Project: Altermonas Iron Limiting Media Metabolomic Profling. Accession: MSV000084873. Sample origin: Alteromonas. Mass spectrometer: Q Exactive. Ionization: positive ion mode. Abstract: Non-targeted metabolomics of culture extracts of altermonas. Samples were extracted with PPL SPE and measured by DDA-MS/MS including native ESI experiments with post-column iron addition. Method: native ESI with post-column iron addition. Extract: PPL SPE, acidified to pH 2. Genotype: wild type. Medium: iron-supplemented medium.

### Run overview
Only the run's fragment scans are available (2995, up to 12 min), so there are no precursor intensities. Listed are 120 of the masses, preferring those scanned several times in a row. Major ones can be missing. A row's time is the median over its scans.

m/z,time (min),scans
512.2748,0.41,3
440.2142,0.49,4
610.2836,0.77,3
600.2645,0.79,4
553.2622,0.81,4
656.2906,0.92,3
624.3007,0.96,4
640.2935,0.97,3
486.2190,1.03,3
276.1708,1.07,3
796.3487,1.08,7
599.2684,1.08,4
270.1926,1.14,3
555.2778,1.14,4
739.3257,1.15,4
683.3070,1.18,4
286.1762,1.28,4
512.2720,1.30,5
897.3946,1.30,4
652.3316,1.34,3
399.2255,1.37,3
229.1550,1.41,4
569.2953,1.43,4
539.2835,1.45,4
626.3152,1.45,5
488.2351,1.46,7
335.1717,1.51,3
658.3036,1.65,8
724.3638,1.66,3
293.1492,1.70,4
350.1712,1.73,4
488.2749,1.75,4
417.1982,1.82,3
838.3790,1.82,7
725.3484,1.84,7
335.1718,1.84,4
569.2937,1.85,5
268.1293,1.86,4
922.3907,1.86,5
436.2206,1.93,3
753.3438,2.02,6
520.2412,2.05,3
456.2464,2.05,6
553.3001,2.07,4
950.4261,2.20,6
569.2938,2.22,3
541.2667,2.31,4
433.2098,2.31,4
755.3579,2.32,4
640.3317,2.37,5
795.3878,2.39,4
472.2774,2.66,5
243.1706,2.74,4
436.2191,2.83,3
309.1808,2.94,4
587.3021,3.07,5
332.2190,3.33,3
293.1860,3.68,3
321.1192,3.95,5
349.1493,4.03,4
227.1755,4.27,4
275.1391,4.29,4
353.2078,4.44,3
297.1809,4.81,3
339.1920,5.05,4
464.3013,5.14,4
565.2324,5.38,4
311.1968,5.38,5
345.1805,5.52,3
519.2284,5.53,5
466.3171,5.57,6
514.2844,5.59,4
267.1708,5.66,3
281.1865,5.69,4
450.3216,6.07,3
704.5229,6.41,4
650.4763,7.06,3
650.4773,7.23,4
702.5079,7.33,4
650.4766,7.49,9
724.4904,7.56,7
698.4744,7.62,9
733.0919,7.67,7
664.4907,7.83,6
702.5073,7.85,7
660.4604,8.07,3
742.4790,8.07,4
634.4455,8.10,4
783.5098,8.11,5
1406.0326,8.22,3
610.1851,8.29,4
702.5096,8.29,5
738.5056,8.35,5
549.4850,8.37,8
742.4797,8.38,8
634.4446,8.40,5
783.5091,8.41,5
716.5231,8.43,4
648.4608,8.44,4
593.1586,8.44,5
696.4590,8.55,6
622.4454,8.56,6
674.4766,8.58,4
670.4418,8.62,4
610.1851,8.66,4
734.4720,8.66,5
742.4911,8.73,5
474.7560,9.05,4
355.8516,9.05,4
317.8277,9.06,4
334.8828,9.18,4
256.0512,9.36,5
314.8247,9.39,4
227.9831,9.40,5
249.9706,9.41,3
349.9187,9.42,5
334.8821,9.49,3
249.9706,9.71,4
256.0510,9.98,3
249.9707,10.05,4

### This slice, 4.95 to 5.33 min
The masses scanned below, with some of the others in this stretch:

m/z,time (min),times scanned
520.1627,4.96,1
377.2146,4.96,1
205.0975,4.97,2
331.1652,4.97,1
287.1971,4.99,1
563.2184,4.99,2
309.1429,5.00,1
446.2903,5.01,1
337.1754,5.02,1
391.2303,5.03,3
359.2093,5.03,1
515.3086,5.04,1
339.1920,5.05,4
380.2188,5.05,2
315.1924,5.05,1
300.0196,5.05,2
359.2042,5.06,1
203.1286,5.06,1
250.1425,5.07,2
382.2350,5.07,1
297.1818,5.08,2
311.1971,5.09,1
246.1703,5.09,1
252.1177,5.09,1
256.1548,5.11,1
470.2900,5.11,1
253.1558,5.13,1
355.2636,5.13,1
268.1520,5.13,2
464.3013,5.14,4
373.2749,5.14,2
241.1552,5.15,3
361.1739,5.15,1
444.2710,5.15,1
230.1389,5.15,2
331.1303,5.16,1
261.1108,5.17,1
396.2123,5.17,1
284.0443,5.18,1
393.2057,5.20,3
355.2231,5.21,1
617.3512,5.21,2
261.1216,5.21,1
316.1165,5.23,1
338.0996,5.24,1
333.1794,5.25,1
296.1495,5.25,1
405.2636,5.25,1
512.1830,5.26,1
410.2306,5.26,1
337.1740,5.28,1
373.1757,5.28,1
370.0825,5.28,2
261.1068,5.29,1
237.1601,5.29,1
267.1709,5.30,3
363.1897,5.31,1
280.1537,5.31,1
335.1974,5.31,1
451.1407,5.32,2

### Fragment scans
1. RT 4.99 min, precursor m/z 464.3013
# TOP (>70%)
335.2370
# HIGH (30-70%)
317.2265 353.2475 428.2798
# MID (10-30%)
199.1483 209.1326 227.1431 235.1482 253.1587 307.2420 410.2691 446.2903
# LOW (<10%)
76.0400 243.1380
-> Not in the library, but it fragments like glycocholic acid (CC(CCC(=O)NCC(=O)O)C1CCC2C3C(O)CC4CC(O)CCC4(C)C3CC(O)C12C) offset by -2.0157 = -H2. Ion C26H42NO6+, neutral C26H41NO6. Most simply two fewer hydrogens (one more ring or double bond), position undetermined. The link is tentative.
Peak assignments: 446.2903 = C26H40NO5+ (H2O lost) | 428.2798 = C26H38NO4+ (2 H2O lost) | 410.2691 = C26H36NO3+ (3 H2O lost) | 353.2475 = C24H33O2+ | 335.2370 = C24H31O+ | 317.2265 = C24H29+ | 307.2420 = C23H31+ | 253.1587 = C18H21O+ | 235.1482 = C18H19+ | 227.1431 = C16H19O+ | 209.1326 = C16H17+ | 199.1483 = C15H19+ | 76.0400 = C2H6NO2+

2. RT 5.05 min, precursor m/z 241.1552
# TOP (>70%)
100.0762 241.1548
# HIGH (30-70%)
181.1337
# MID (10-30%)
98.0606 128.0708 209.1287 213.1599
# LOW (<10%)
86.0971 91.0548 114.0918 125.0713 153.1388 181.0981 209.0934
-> Likely formula C12H20N2O3 ([M+H]+, ion C12H21N2O3+). (p = 0.86). Class: Carboxylic acids and derivatives.
Candidates for C12H20N2O3 [M+H]+, with the chance of each: 0.21 Gallaecimonamide B, COC12CCCN1C(=O)C(CC(C)C)NC2=O | 0.13 Methylcordysinin A, COC1CCC2C(=O)NC(CC(C)C)C(=O)N12 | 0.66 none of these
Peak assignments: 241.1548 = precursor | 213.1599 = C11H21N2O2+ (CO lost) | 209.1287 = C11H17N2O2+ (CH4O lost) | 181.1337 = C10H17N2O+ (C2H4O2 lost) | 181.0981 = C9H13N2O2+ (C3H8O lost) | 153.1388 = C9H17N2+ (C3H4O3 lost) | 128.0708 = C6H10NO2+ | 125.0713 = C6H9N2O+ | 114.0918 = C6H12NO+ | 100.0762 = C5H10NO+ | 98.0606 = C5H8NO+ | 86.0971 = C5H12N+

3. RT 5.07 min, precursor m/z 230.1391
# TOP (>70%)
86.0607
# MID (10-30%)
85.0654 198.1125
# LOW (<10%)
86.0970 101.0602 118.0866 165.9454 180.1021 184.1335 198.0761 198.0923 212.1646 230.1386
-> Likely formula C11H19NO4 ([M+H]+, ion C11H20NO4+). (p = 0.94). Class: Carboxylic acids and derivatives.
Candidates for C11H19NO4 [M+H]+, with the chance of each: 0.25 3-methyl-2-(5-oxohexanoylamino)butanoic acid, CC(=O)CCCC(=O)NC(C(=O)O)C(C)C | 0.75 none of these
Peak assignments: 230.1386 = precursor | 198.1125 = C10H16NO3+ (CH4O lost) | 101.0602 = C5H9O2+ | 86.0607 = C4H8NO+ | 85.0654 = C5H9O+

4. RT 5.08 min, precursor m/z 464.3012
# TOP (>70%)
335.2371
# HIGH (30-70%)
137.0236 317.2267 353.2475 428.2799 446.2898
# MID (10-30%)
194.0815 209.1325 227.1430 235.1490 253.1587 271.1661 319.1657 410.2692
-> Composition C26H42NO6+; not identified further. (p = 1.00). Class: Steroids and steroid derivatives.
Peak assignments: 446.2898 = C26H40NO5+ (H2O lost) | 428.2799 = C26H38NO4+ (2 H2O lost) | 410.2692 = C26H36NO3+ (3 H2O lost) | 353.2475 = C24H33O2+ | 335.2371 = C24H31O+ | 317.2267 = C24H29+ | 253.1587 = C18H21O+ | 235.1490 = C18H19+ | 227.1430 = C16H19O+ | 209.1325 = C16H17+ | 194.0815 = C10H12NO3+ | 137.0236 = C7H5O3+

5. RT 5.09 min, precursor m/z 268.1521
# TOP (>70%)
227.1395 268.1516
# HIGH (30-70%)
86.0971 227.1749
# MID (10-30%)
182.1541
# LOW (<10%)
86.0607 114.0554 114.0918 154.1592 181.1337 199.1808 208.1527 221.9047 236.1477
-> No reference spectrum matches. No formula scored well. Fragments with one fitting formula: 154.1592 C10H20N+, 114.0554 C5H8NO2+, 86.0971 C5H12N+, 86.0607 C4H8NO+. Commonly read as 86.0971 (leucine or isoleucine immonium), though other structures fit.

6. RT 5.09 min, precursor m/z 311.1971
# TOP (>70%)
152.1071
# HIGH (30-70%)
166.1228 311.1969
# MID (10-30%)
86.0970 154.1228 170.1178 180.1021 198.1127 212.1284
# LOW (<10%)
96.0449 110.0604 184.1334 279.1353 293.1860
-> Composition C16H27N2O4+; not identified further. (p = 0.98). Class: Carboxylic acids and derivatives.
Peak assignments: 311.1969 = precursor | 293.1860 = C16H25N2O3+ (H2O lost) | 212.1284 = C11H18NO3+ (C5H9NO lost) | 198.1127 = C10H16NO3+ | 184.1334 = C10H18NO2+ | 180.1021 = C10H14NO2+ | 170.1178 = C9H16NO2+ | 166.1228 = C10H16NO+ | 154.1228 = C9H16NO+ | 152.1071 = C9H14NO+ | 110.0604 = C6H8NO+ | 96.0449 = C5H6NO+ | 86.0970 = C5H12N+

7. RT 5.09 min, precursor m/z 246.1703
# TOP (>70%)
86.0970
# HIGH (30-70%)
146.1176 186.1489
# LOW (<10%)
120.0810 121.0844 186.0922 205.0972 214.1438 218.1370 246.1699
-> Composition C12H24NO4+; not identified further. (p = 1.00). Class: Carboxylic acids and derivatives.
Peak assignments: 246.1699 = precursor | 214.1438 = C11H20NO3+ (CH4O lost) | 186.1489 = C10H20NO2+ (C2H4O2 lost) | 146.1176 = C7H16NO2+ | 86.0970 = C5H12N+

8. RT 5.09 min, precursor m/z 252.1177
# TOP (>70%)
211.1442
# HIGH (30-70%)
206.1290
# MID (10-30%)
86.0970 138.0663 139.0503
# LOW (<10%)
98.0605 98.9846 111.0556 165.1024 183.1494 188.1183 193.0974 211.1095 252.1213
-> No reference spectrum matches. No formula scored well. Fragments with one fitting formula: 138.0663 C6H8N3O+, 86.0970 C5H12N+. Commonly read as 86.0970 (leucine or isoleucine immonium), though other structures fit.

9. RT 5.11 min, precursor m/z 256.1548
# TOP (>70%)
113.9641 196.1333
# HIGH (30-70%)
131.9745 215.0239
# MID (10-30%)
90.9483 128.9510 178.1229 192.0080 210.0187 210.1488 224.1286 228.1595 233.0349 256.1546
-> Tentative composition C13H22NO4+. Much of the strong signal is not assigned to this ion.

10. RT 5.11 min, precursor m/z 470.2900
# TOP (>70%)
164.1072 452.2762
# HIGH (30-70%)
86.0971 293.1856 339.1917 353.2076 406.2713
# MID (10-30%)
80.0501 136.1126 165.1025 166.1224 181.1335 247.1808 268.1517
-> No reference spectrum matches. No formula scored well. Fragments with one fitting formula: 165.1025 C9H13N2O+, 164.1072 C10H14NO+, 136.1126 C9H14N+, 86.0971 C5H12N+, 80.0501 C5H6N+. Commonly read as 86.0971 (leucine or isoleucine immonium), though other structures fit.

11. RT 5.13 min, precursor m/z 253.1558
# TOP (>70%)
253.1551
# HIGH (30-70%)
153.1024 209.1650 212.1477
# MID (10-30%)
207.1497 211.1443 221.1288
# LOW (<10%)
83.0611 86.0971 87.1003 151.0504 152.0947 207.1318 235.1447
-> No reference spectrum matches. No formula scored well. Losses from the precursor: CH4O to 221.1288, C2H2O to 211.1443, CO2 to 209.1650, CH2O2 to 207.1497. Fragments with one fitting formula: 153.1024 C8H13N2O+, 86.0971 C5H12N+, 83.0611 C4H7N2+. Commonly read as 86.0971 (leucine or isoleucine immonium), though other structures fit.

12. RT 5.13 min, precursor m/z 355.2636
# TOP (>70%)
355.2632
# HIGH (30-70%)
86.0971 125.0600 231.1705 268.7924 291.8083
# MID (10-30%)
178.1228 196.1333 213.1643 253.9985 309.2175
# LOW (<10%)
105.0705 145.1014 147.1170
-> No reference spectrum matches. No formula scored well. Fragments with one fitting formula: 147.1170 C11H15+, 145.1014 C11H13+, 125.0600 C7H9O2+, 105.0705 C8H9+, 86.0971 C5H12N+. Commonly read as 86.0971 (leucine or isoleucine immonium), though other structures fit.

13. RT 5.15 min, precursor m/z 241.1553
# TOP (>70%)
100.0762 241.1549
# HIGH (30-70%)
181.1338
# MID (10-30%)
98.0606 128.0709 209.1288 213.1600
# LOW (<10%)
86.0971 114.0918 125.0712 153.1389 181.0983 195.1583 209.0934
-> Likely formula C12H20N2O3 ([M+H]+, ion C12H21N2O3+). (p = 0.86). Class: Carboxylic acids and derivatives.
Candidates for C12H20N2O3 [M+H]+, with the chance of each: 0.21 Gallaecimonamide B, COC12CCCN1C(=O)C(CC(C)C)NC2=O | 0.13 Methylcordysinin A, COC1CCC2C(=O)NC(CC(C)C)C(=O)N12 | 0.66 none of these
Peak assignments: 241.1549 = precursor | 213.1600 = C11H21N2O2+ (CO lost) | 209.1288 = C11H17N2O2+ (CH4O lost) | 181.1338 = C10H17N2O+ (C2H4O2 lost) | 181.0983 = C9H13N2O2+ (C3H8O lost) | 153.1389 = C9H17N2+ (C3H4O3 lost) | 128.0709 = C6H10NO2+ | 125.0712 = C6H9N2O+ | 114.0918 = C6H12NO+ | 100.0762 = C5H10NO+ | 98.0606 = C5H8NO+ | 86.0971 = C5H12N+

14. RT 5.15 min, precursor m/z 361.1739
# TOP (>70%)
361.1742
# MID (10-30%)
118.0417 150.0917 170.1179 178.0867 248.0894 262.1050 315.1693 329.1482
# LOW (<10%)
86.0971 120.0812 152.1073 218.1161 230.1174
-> Likely formula C17H26N2O5 ([M+Na]+, ion C17H26N2NaO5+). (p = 0.77). Class: Carboxylic acids and derivatives. Another ion of the same compound would help confirm this.
Peak assignments: 361.1742 = precursor | 329.1482 = C16H22N2NaO4+ (CH4O lost) | 315.1693 = C16H24N2NaO3+ (CH2O2 lost) | 262.1050 = C12H17NNaO4+ (C5H9NO lost) | 248.0894 = C11H15NNaO4+ | 230.1174 = C14H16NO2+ | 218.1161 = C11H17NNaO2+ | 178.0867 = C10H12NO2+ | 170.1179 = C9H16NO2+ | 152.1073 = C9H14NO+ | 150.0917 = C9H12NO+ | 120.0812 = C8H10N+ | 118.0417 = C8H6O+• | 86.0971 = C5H12N+

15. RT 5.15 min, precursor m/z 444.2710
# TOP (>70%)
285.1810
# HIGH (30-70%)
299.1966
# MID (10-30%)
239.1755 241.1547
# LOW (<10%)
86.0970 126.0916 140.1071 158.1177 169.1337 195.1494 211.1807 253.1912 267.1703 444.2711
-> Likely formula C21H37N3O7 ([M+H]+, ion C21H38N3O7+). (p = 0.87). Class: Carboxylic acids and derivatives.
Peak assignments: 444.2711 = precursor | 299.1966 = C15H27N2O4+ | 285.1810 = C14H25N2O4+ | 253.1912 = C14H25N2O2+ | 241.1547 = C12H21N2O3+ | 239.1755 = C13H23N2O2+ | 211.1807 = C12H23N2O+ | 195.1494 = C11H19N2O+ | 169.1337 = C9H17N2O+ | 158.1177 = C8H16NO2+ | 140.1071 = C8H14NO+ | 126.0916 = C7H12NO+ | 86.0970 = C5H12N+

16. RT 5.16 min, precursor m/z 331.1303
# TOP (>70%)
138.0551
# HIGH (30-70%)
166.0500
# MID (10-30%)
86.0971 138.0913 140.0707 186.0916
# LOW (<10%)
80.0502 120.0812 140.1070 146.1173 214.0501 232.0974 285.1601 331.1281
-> Likely formula C17H18N2O5 ([M+H]+, ion C17H19N2O5+). (p = 0.96). Class: Carboxylic acids and derivatives.
Peak assignments: 331.1281 = precursor | 186.0916 = C12H12NO+ | 166.0500 = C8H8NO3+ | 140.0707 = C7H10NO2+ | 138.0913 = C8H12NO+ | 138.0551 = C7H8NO2+ | 120.0812 = C8H10N+ | 86.0971 = C5H12N+ | 80.0502 = C5H6N+

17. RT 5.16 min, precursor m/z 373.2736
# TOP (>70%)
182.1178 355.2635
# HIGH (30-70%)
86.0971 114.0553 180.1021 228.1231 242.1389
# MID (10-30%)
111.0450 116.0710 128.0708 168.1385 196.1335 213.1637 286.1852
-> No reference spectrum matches. No formula scored well. Losses from the precursor: H2O to 355.2635. Fragments with one fitting formula: 168.1385 C10H18NO+, 128.0708 C6H10NO2+, 116.0710 C5H10NO2+, 114.0553 C5H8NO2+, 86.0971 C5H12N+. Commonly read as 86.0971 (leucine or isoleucine immonium), though other structures fit.

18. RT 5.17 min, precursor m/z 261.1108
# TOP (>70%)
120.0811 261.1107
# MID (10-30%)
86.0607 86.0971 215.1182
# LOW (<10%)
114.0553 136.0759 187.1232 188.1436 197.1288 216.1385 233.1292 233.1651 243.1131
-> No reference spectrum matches. No formula scored well. Fragments with one fitting formula: 136.0759 C8H10NO+, 120.0811 C8H10N+, 86.0971 C5H12N+, 86.0607 C4H8NO+. Commonly read as 120.0811 (phenylalanine immonium), 86.0971 (leucine or isoleucine immonium), though other structures fit.

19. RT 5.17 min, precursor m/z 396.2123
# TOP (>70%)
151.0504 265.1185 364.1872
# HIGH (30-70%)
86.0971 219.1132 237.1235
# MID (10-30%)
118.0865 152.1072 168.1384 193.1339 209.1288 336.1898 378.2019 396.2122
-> Composition C19H30N3O6+; not identified further. (p = 0.98).
Peak assignments: 396.2122 = precursor | 378.2019 = C19H28N3O5+ (H2O lost) | 364.1872 = C18H26N3O5+ (CH4O lost) | 265.1185 = C13H17N2O4+ | 237.1235 = C12H17N2O3+ | 219.1132 = C12H15N2O2+ | 209.1288 = C11H17N2O2+ | 193.1339 = C11H17N2O+ | 168.1384 = C10H18NO+ | 152.1072 = C9H14NO+ | 151.0504 = C7H7N2O2+ | 118.0865 = C5H12NO2+ | 86.0971 = C5H12N+

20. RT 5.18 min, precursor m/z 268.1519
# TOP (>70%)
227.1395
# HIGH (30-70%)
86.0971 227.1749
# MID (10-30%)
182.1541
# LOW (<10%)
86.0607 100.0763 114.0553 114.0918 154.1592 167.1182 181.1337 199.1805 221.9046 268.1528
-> Tentative composition C12H23NNaO4+. Another ion of the same compound would help confirm this. Much of the strong signal is not assigned to this ion.

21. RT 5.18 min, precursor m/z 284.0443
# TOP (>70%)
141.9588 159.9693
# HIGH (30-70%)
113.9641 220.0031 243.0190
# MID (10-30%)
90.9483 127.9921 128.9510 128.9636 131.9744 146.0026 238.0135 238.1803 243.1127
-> Reads as inorganic or metal-containing ion. (p = 0.80)

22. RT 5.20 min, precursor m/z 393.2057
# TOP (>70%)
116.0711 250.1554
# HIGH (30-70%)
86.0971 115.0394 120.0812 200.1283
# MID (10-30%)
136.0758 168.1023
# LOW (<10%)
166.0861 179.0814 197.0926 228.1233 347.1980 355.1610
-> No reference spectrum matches. No formula scored well. Fragments with one fitting formula: 136.0758 C8H10NO+, 120.0812 C8H10N+, 116.0711 C5H10NO2+, 115.0394 C5H7O3+, 86.0971 C5H12N+. Commonly read as 120.0812 (phenylalanine immonium), 86.0971 (leucine or isoleucine immonium), though other structures fit.

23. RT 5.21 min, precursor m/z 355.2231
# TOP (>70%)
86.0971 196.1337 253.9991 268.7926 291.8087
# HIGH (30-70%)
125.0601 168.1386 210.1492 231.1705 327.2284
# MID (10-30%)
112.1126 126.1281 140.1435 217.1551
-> Tentative composition C18H31N2O5+. (p = 0.62).
Peak assignments: 327.2284 = C17H31N2O4+ (CO lost) | 231.1705 = C11H23N2O3+ | 217.1551 = C10H21N2O3+ | 210.1492 = C12H20NO2+ | 196.1337 = C11H18NO2+ | 168.1386 = C10H18NO+ | 140.1435 = C9H18N+ | 126.1281 = C8H16N+ | 125.0601 = C7H9O2+ | 112.1126 = C7H14N+ | 86.0971 = C5H12N+

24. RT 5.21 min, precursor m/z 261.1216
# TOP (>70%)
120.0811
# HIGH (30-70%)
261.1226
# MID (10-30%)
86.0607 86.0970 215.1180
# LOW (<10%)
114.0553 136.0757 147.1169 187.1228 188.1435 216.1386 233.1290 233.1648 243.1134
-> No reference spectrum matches. No formula scored well. Fragments with one fitting formula: 147.1169 C11H15+, 136.0757 C8H10NO+, 120.0811 C8H10N+, 114.0553 C5H8NO2+, 86.0970 C5H12N+, 86.0607 C4H8NO+. Commonly read as 120.0811 (phenylalanine immonium), 86.0970 (leucine or isoleucine immonium), though other structures fit.

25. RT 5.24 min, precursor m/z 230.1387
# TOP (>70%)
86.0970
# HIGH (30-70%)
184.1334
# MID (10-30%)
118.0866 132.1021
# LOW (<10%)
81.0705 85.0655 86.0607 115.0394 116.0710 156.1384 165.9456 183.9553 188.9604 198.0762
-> Likely formula C11H19NO4 ([M+H]+, ion C11H20NO4+). (p = 0.98). Class: Carboxylic acids and derivatives.
Peak assignments: 184.1334 = C10H18NO2+ (CH2O2 lost) | 156.1384 = C9H18NO+ (C2H2O3 lost) | 132.1021 = C6H14NO2+ (C5H6O2 lost) | 118.0866 = C5H12NO2+ | 86.0970 = C5H12N+ | 86.0607 = C4H8NO+

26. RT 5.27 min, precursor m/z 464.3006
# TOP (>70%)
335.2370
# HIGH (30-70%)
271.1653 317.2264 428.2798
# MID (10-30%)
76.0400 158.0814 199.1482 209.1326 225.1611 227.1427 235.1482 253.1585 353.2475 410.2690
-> Tentatively 7-oxo-glycodeoxycholate, CC(CCC(=O)NCC(=O)O)C1CCC2C3C(=O)CC4CC(O)CCC4(C)C3CC(O)C12C (C26H41NO6, [M+H]+). (p = 0.51). Class: Steroids and steroid derivatives.
Candidates for C26H41NO6 [M+H]+, with the chance of each: 0.51 7-oxo-glycodeoxycholate, CC(CCC(=O)NCC(=O)O)C1CCC2C3C(=O)CC4CC(O)CCC4(C)C3CC(O)C12C | 0.49 none of these
Peak assignments: 428.2798 = C26H38NO4+ (2 H2O lost) | 410.2690 = C26H36NO3+ (3 H2O lost) | 353.2475 = C24H33O2+ | 335.2370 = C24H31O+ | 317.2264 = C24H29+ | 253.1585 = C18H21O+ | 235.1482 = C18H19+ | 227.1427 = C16H19O+ | 209.1326 = C16H17+ | 199.1482 = C15H19+ | 158.0814 = C7H12NO3+ | 76.0400 = C2H6NO2+

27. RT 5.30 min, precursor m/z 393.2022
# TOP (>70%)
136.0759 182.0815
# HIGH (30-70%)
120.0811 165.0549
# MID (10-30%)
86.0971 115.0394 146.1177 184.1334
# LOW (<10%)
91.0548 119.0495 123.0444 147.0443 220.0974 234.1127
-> Likely formula C20H28N2O6 ([M+H]+, ion C20H29N2O6+). (p = 0.99). Class: Carboxylic acids and derivatives.
Peak assignments: 234.1127 = C13H16NO3+ | 220.0974 = C12H14NO3+ | 184.1334 = C10H18NO2+ | 182.0815 = C9H12NO3+ | 165.0549 = C9H9O3+ | 147.0443 = C9H7O2+ | 146.1177 = C7H16NO2+ | 136.0759 = C8H10NO+ | 123.0444 = C7H7O2+ | 120.0811 = C8H10N+ | 119.0495 = C8H7O+ | 115.0394 = C5H7O3+ | 91.0548 = C7H7+ | 86.0971 = C5H12N+

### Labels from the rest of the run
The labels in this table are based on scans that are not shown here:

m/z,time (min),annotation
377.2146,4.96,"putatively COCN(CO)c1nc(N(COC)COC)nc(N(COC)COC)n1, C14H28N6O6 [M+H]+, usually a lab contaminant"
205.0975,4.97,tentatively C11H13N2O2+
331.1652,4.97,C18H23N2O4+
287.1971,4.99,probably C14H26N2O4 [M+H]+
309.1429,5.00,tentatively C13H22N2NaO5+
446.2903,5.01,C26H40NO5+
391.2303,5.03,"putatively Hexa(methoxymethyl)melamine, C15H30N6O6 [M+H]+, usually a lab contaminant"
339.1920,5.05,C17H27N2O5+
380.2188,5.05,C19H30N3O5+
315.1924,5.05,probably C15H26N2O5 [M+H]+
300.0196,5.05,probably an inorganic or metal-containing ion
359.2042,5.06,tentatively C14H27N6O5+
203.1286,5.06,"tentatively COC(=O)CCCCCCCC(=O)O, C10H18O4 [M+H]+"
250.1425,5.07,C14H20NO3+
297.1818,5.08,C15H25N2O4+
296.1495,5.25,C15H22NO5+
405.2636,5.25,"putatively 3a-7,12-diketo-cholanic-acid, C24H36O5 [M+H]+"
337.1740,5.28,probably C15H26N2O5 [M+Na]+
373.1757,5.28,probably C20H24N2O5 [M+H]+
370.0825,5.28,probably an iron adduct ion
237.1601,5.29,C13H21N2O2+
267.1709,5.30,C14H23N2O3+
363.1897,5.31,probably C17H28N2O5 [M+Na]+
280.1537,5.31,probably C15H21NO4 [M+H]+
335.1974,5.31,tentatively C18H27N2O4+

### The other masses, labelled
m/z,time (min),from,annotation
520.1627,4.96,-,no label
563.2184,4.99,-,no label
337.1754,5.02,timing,probably [M+Na]+ of the molecule that gives 315.1924 (C15H26N2O5)
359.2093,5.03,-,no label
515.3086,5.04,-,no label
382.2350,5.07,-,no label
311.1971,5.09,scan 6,C16H27N2O4+
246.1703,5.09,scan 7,C12H24NO4+
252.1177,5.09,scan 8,no label
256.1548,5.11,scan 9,tentatively C13H22NO4+ (the spectrum may be mixed)
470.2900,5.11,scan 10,no label
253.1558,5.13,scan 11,no label
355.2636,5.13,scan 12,no label
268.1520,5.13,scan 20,tentatively C12H23NNaO4+ (the spectrum may be mixed)
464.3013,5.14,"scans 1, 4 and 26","tentatively 7-oxo-glycodeoxycholate, C26H41NO6 [M+H]+"
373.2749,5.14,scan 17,no label
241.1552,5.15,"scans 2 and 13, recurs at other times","probably C12H20N2O3 [M+H]+ (perhaps background, or a peak's tail)"
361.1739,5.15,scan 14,probably C17H26N2O5 [M+Na]+
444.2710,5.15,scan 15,probably C21H37N3O7 [M+H]+
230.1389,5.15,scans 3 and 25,probably C11H19NO4 [M+H]+
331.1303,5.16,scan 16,probably C17H18N2O5 [M+H]+
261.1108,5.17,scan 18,no label
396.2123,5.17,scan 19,C19H30N3O6+
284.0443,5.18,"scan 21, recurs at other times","probably an inorganic or metal-containing ion (perhaps background, or a peak's tail)"
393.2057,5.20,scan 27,probably C20H28N2O6 [M+H]+
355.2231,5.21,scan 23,tentatively C18H31N2O5+
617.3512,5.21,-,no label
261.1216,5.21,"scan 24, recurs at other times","no label (perhaps background, or a peak's tail)"
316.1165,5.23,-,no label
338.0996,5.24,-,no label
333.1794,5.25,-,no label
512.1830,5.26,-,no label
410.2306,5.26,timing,probably [M+NH4]+ of the molecule that gives 393.2057 (C20H28N2O6)
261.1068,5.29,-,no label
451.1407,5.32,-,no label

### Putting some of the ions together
- At 5.05 min, 2 masses probably come from one molecule, C15H26N2O5: 315.1924 [M+H]+ and 337.1754 [M+Na]+.
- At 5.20 min, 2 masses probably come from one molecule, C20H28N2O6: 393.2057 [M+H]+ and 410.2306 [M+NH4]+.